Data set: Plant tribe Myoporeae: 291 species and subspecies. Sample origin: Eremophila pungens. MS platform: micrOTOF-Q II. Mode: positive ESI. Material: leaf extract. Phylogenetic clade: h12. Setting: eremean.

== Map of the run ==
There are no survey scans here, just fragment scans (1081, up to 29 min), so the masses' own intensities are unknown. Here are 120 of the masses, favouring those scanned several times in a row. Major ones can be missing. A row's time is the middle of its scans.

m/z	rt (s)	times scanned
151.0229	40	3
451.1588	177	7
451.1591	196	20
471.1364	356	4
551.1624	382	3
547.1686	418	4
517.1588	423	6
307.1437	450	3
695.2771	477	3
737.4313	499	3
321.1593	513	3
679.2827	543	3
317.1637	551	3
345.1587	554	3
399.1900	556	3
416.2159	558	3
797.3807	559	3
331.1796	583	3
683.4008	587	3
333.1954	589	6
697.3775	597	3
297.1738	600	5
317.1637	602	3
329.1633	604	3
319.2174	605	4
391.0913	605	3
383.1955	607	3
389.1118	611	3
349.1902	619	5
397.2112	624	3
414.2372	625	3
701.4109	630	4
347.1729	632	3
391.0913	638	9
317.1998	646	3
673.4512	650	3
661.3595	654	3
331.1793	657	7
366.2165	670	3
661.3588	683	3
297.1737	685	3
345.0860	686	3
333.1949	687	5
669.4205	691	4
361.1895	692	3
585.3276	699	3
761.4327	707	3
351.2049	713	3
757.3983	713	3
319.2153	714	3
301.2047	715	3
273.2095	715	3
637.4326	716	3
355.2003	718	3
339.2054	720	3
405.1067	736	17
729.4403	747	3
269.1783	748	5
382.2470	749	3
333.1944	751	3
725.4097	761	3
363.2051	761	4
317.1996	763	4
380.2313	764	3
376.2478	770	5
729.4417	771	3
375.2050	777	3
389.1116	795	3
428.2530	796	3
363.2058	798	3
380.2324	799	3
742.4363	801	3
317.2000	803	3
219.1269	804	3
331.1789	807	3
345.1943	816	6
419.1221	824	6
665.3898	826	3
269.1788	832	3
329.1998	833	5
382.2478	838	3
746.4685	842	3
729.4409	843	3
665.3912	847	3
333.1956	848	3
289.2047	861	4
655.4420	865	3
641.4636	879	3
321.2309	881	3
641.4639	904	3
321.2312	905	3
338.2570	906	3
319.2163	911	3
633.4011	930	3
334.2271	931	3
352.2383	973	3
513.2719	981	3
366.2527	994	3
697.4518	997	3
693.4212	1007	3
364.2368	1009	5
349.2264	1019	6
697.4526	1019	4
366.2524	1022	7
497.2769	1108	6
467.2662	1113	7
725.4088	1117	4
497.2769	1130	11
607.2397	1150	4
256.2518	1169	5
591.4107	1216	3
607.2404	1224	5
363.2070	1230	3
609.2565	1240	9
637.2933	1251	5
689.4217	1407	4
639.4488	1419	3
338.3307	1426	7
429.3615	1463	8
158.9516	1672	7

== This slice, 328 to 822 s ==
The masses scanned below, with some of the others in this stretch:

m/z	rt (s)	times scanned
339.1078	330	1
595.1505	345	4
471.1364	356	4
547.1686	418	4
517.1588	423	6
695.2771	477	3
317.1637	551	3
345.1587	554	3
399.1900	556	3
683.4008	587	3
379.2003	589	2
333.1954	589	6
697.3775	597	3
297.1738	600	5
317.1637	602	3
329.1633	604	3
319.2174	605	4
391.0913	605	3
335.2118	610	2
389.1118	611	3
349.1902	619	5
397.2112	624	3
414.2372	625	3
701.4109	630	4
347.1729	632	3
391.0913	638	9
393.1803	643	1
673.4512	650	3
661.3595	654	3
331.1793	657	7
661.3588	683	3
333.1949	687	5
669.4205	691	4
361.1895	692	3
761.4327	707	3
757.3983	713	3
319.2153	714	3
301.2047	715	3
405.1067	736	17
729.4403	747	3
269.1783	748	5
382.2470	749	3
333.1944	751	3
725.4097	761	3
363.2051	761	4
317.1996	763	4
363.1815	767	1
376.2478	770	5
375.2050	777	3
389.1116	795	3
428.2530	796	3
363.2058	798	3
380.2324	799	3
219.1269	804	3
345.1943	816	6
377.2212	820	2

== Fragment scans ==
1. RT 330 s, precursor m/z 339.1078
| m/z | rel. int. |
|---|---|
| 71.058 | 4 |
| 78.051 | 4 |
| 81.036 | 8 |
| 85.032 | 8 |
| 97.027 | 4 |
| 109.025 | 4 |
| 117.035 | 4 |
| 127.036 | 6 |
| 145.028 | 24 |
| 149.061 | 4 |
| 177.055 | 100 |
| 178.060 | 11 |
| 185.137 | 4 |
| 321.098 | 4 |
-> Tentatively HY-N2723, COc1cc(C=CC(=O)OCC2OC(O)C(O)C(O)C2O)ccc1O or a related isomer (C16H20O9, [M+H-H2O]+). Estimated probability 0.51. Likely class: Cinnamic acids and derivatives.
Possible structures for C16H20O9 [M+H-H2O]+ (probability): HY-N2723, COc1cc(C=CC(=O)OCC2OC(O)C(O)C(O)C2O)ccc1O, p=0.10 | Feruloyl Hexoside, COc1cc(C=CC(=O)OC2OC(CO)C(O)C(O)C2O)ccc1O, p=0.10 | other, p=0.80

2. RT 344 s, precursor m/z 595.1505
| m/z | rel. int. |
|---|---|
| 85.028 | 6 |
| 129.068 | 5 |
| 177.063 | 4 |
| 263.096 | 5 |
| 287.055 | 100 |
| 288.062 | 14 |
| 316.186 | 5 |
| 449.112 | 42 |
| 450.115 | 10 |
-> C30H27O13+; most likely C30H26O13 as [M+H]+. No structure assigned. Estimated probability 0.72. Likely class: Flavonoids.
Possible structures for C30H26O13 [M+H]+ (probability): Tiliroside, O=C(C=Cc1ccc(O)cc1)OCC1OC(Oc2c(-c3ccc(O)cc3)oc3cc(O)cc(O)c3c2=O)C(O)C(O)C1O, p=0.10 | buddlenoid A, O=C(C=Cc1ccc(O)cc1)OCC1OC(Oc2cc(O)c3c(=O)c(O)c(-c4ccc(O)cc4)oc3c2)C(O)C(O)C1O, p=0.05 | O=C(C=Cc1ccc(O)cc1)OCC1OC(Oc2cc3c(O)cc(=O)cc-3oc2-c2ccc(O)c(O)c2)C(O)C(O)C1O, p=0.04 | 7-O-(4-Hydroxycinnamoyl) astragalin, O=C(C=Cc1ccc(O)cc1)Oc1cc(O)c2c(=O)c(OC3OC(CO)C(O)C(O)C3O)c(-c3ccc(O)cc3)oc2c1, p=0.03 | other, p=0.78

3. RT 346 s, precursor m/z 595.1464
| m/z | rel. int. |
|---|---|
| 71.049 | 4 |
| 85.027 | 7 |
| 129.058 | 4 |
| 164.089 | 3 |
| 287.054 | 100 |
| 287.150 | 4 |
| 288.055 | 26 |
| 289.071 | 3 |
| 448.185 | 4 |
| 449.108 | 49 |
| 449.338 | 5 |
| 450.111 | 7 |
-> C30H27O13+; most likely C30H26O13 as [M+H]+. No structure assigned. Estimated probability 0.72. Likely class: Flavonoids.
Possible structures for C30H26O13 [M+H]+ (probability): Tiliroside, O=C(C=Cc1ccc(O)cc1)OCC1OC(Oc2c(-c3ccc(O)cc3)oc3cc(O)cc(O)c3c2=O)C(O)C(O)C1O, p=0.10 | buddlenoid A, O=C(C=Cc1ccc(O)cc1)OCC1OC(Oc2cc(O)c3c(=O)c(O)c(-c4ccc(O)cc4)oc3c2)C(O)C(O)C1O, p=0.05 | O=C(C=Cc1ccc(O)cc1)OCC1OC(Oc2cc3c(O)cc(=O)cc-3oc2-c2ccc(O)c(O)c2)C(O)C(O)C1O, p=0.04 | 7-O-(4-Hydroxycinnamoyl) astragalin, O=C(C=Cc1ccc(O)cc1)Oc1cc(O)c2c(=O)c(OC3OC(CO)C(O)C(O)C3O)c(-c3ccc(O)cc3)oc2c1, p=0.03 | other, p=0.78

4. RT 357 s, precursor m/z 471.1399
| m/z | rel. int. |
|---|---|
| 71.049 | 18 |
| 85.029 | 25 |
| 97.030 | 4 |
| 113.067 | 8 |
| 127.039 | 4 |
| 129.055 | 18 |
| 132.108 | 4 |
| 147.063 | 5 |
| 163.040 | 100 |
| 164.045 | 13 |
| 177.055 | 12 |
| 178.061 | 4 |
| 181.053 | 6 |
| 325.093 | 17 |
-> Reads as metal adduct ion. Estimated probability 0.58.

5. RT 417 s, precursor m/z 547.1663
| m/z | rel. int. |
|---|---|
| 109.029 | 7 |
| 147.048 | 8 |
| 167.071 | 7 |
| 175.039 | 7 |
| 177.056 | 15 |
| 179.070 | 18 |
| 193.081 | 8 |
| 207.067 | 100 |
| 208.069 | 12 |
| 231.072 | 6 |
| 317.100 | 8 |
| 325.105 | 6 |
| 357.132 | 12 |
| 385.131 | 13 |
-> Best ion formula, uncertain: C23H31O15+. Estimated probability 0.85.

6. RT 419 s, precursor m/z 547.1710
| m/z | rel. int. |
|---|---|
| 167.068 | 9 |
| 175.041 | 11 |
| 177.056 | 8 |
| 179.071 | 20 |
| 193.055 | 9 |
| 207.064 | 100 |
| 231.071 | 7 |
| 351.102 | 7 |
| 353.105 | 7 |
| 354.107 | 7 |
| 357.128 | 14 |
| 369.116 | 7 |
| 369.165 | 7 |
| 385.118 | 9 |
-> Best ion formula, uncertain: C23H31O15+. Estimated probability 0.80.

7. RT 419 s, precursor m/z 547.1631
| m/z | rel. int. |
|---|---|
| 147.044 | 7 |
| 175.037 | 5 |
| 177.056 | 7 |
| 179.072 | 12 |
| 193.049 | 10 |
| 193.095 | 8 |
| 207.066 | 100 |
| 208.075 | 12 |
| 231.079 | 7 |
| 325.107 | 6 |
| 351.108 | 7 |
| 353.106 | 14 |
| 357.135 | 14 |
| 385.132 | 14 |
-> Best ion formula, uncertain: C23H31O15+. Estimated probability 0.81.

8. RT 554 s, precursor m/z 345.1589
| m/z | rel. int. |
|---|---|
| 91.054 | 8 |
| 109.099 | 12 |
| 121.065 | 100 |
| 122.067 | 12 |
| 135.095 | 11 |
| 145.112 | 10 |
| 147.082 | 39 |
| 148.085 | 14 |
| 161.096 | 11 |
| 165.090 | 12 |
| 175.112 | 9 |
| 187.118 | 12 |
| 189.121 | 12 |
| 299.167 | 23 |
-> Best ion formula, uncertain: C22H21N2O2+. Estimated probability 0.56.
Possible structures for C22H20N2O2 [M+H]+ (probability): COc1ccc(Cn2c(-c3ccc(OC)cc3)nc3ccccc32)cc1, p=0.39 | other, p=0.61

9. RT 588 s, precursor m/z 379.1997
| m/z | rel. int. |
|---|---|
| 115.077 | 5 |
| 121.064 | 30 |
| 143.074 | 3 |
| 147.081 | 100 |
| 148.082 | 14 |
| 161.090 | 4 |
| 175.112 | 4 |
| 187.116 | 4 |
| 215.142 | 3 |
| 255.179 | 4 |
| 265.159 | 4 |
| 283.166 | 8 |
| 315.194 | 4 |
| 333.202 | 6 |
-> Best ion formula, uncertain: C23H27N2O3+. Estimated probability 0.51.

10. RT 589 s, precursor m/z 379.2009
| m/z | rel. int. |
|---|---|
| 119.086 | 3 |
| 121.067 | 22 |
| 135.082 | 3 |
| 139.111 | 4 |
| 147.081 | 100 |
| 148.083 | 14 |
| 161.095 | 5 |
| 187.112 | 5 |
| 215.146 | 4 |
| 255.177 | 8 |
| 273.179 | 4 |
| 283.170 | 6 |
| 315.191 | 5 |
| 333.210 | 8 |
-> Best ion formula, uncertain: C23H27N2O3+. Estimated probability 0.51.

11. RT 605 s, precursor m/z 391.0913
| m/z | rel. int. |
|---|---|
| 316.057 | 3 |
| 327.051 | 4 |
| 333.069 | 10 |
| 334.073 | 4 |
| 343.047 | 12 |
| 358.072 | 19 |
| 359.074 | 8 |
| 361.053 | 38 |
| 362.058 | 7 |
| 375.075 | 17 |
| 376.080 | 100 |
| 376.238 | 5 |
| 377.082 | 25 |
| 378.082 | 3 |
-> Reads as metal adduct ion. Estimated probability 0.60.

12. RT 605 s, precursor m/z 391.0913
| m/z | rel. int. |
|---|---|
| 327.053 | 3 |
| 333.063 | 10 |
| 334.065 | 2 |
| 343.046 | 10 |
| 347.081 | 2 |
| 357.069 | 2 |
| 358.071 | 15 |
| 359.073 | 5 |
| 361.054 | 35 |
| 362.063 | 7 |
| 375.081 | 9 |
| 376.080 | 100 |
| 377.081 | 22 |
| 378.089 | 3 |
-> Reads as metal adduct ion. Estimated probability 0.60.

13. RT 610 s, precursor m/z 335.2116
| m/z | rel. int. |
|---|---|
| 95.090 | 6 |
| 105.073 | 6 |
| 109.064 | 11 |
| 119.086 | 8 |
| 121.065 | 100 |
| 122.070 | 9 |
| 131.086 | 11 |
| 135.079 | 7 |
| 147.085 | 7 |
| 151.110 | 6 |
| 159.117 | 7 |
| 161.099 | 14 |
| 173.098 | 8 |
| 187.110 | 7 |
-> Best ion formula, uncertain: C22H27N2O+. Estimated probability 0.51.

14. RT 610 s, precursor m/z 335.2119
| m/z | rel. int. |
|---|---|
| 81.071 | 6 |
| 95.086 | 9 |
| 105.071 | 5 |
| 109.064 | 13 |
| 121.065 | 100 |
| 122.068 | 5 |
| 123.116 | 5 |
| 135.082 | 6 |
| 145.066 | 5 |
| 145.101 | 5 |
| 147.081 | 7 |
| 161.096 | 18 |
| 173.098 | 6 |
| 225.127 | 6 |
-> Best ion formula, uncertain: C22H27N2O+. Estimated probability 0.51.

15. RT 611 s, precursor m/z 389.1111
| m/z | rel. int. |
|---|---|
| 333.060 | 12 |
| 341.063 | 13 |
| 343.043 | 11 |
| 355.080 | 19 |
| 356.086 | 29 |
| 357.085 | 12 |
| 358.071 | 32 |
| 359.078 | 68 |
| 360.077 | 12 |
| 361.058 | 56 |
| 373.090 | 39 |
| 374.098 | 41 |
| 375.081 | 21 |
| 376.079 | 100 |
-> Reads as metal adduct ion. Estimated probability 0.60.

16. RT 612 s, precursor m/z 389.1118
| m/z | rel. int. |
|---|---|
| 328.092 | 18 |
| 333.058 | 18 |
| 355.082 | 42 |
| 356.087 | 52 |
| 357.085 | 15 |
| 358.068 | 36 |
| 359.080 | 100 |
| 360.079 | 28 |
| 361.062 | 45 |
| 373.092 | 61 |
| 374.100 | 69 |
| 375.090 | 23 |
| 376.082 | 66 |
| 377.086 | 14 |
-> Reads as metal adduct ion. Estimated probability 0.60.

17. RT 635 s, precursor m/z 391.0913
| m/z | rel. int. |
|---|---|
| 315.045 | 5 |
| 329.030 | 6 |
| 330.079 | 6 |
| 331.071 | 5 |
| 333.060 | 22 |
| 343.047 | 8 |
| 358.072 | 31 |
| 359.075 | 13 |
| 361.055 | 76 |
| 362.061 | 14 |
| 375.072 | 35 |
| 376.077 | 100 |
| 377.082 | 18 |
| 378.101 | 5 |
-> Reads as metal adduct ion. Estimated probability 0.60.

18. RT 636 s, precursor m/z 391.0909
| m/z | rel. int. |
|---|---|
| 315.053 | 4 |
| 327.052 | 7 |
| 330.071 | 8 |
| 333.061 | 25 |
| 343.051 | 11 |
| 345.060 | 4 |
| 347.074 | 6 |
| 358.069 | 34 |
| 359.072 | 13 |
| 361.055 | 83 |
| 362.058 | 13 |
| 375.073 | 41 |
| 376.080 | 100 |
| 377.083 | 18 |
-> Reads as metal adduct ion. Estimated probability 0.60.

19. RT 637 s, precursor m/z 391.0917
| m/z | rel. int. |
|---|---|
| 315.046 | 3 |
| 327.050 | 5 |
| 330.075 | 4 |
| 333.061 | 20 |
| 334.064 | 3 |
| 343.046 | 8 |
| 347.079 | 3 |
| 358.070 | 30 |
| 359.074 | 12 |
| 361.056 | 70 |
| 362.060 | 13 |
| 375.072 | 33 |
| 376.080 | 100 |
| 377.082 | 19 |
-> Reads as metal adduct ion. Estimated probability 0.60.

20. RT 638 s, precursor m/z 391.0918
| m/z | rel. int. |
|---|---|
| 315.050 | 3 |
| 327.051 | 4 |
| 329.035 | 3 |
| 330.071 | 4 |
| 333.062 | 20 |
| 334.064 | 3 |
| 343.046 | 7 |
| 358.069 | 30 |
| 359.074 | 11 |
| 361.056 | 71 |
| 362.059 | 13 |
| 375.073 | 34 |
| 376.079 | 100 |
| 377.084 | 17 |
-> Reads as metal adduct ion. Estimated probability 0.60.

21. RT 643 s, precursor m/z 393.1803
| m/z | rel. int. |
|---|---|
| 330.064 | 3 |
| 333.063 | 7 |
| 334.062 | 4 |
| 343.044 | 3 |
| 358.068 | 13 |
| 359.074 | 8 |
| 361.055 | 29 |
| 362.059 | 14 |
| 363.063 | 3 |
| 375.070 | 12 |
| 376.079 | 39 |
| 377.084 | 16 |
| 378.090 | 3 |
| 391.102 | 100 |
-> Reads as iron adduct ion (FeC16H35NO6+). Estimated probability 0.56.

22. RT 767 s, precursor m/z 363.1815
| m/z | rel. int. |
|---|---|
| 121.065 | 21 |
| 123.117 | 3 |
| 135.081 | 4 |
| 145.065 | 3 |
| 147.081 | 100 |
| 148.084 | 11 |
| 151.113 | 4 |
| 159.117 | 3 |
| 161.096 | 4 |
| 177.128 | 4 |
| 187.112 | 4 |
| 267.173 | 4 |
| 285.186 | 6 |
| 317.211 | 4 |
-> Best ion formula, uncertain: C20H27O6+. Estimated probability 0.55.

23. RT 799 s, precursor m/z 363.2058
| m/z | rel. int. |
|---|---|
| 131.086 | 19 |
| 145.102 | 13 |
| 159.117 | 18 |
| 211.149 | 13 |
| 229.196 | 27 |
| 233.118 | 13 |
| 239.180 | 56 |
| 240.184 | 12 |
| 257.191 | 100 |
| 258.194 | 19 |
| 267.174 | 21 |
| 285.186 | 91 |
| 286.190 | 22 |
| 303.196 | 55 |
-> Reads as calcium adduct ion (CaC16H35O6+). Estimated probability 0.50.

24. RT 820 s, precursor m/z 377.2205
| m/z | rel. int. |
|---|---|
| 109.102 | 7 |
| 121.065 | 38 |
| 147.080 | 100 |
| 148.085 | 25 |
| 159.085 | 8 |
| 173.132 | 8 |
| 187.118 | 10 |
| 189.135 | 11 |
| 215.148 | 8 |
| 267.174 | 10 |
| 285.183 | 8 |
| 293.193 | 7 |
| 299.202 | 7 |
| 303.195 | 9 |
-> Best ion formula, uncertain: C24H29N2O2+. Estimated probability 0.55.

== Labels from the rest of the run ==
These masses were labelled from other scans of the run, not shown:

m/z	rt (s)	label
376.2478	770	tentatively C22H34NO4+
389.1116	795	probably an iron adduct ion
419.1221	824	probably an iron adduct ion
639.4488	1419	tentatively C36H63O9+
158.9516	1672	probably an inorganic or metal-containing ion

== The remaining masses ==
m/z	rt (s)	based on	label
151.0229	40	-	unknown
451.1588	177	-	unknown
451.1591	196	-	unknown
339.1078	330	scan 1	tentatively HY-N2723 or an isomer, C16H20O9 [M+H-H2O]+
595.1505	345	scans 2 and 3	probably C30H26O13 [M+H]+
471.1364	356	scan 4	probably a metal adduct ion
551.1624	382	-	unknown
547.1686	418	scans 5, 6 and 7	tentatively C23H31O15+
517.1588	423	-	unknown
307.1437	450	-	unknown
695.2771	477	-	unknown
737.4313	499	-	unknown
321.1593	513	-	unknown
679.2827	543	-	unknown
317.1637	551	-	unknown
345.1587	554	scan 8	tentatively C22H21N2O2+
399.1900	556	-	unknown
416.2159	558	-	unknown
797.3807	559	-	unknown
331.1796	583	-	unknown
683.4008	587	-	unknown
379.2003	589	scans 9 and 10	tentatively C23H27N2O3+
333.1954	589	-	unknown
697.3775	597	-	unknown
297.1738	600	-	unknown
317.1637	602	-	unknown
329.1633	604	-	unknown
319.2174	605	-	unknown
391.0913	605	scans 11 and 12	probably a metal adduct ion
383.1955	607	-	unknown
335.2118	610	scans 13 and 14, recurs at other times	tentatively C22H27N2O+ (perhaps background, or a peak's tail)
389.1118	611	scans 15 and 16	probably a metal adduct ion
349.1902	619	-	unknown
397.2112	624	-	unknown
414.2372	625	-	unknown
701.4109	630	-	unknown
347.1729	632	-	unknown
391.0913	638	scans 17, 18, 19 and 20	probably a metal adduct ion
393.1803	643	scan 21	probably an iron adduct ion
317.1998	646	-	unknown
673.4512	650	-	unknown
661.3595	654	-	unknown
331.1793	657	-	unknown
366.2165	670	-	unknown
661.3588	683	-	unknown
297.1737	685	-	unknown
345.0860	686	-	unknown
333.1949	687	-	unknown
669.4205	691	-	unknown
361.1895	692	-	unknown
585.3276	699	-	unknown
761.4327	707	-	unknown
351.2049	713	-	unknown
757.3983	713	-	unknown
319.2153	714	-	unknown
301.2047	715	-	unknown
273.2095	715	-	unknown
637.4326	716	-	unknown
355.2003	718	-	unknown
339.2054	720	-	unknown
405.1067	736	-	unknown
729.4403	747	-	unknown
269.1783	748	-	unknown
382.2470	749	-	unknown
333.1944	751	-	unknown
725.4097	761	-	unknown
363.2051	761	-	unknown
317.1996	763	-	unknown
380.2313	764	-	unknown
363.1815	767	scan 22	tentatively C20H27O6+
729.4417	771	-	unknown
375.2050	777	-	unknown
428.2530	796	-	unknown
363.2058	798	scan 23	probably a calcium adduct ion
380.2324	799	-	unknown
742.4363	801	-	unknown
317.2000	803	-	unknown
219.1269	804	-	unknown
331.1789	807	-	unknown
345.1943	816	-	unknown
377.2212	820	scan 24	tentatively C24H29N2O2+
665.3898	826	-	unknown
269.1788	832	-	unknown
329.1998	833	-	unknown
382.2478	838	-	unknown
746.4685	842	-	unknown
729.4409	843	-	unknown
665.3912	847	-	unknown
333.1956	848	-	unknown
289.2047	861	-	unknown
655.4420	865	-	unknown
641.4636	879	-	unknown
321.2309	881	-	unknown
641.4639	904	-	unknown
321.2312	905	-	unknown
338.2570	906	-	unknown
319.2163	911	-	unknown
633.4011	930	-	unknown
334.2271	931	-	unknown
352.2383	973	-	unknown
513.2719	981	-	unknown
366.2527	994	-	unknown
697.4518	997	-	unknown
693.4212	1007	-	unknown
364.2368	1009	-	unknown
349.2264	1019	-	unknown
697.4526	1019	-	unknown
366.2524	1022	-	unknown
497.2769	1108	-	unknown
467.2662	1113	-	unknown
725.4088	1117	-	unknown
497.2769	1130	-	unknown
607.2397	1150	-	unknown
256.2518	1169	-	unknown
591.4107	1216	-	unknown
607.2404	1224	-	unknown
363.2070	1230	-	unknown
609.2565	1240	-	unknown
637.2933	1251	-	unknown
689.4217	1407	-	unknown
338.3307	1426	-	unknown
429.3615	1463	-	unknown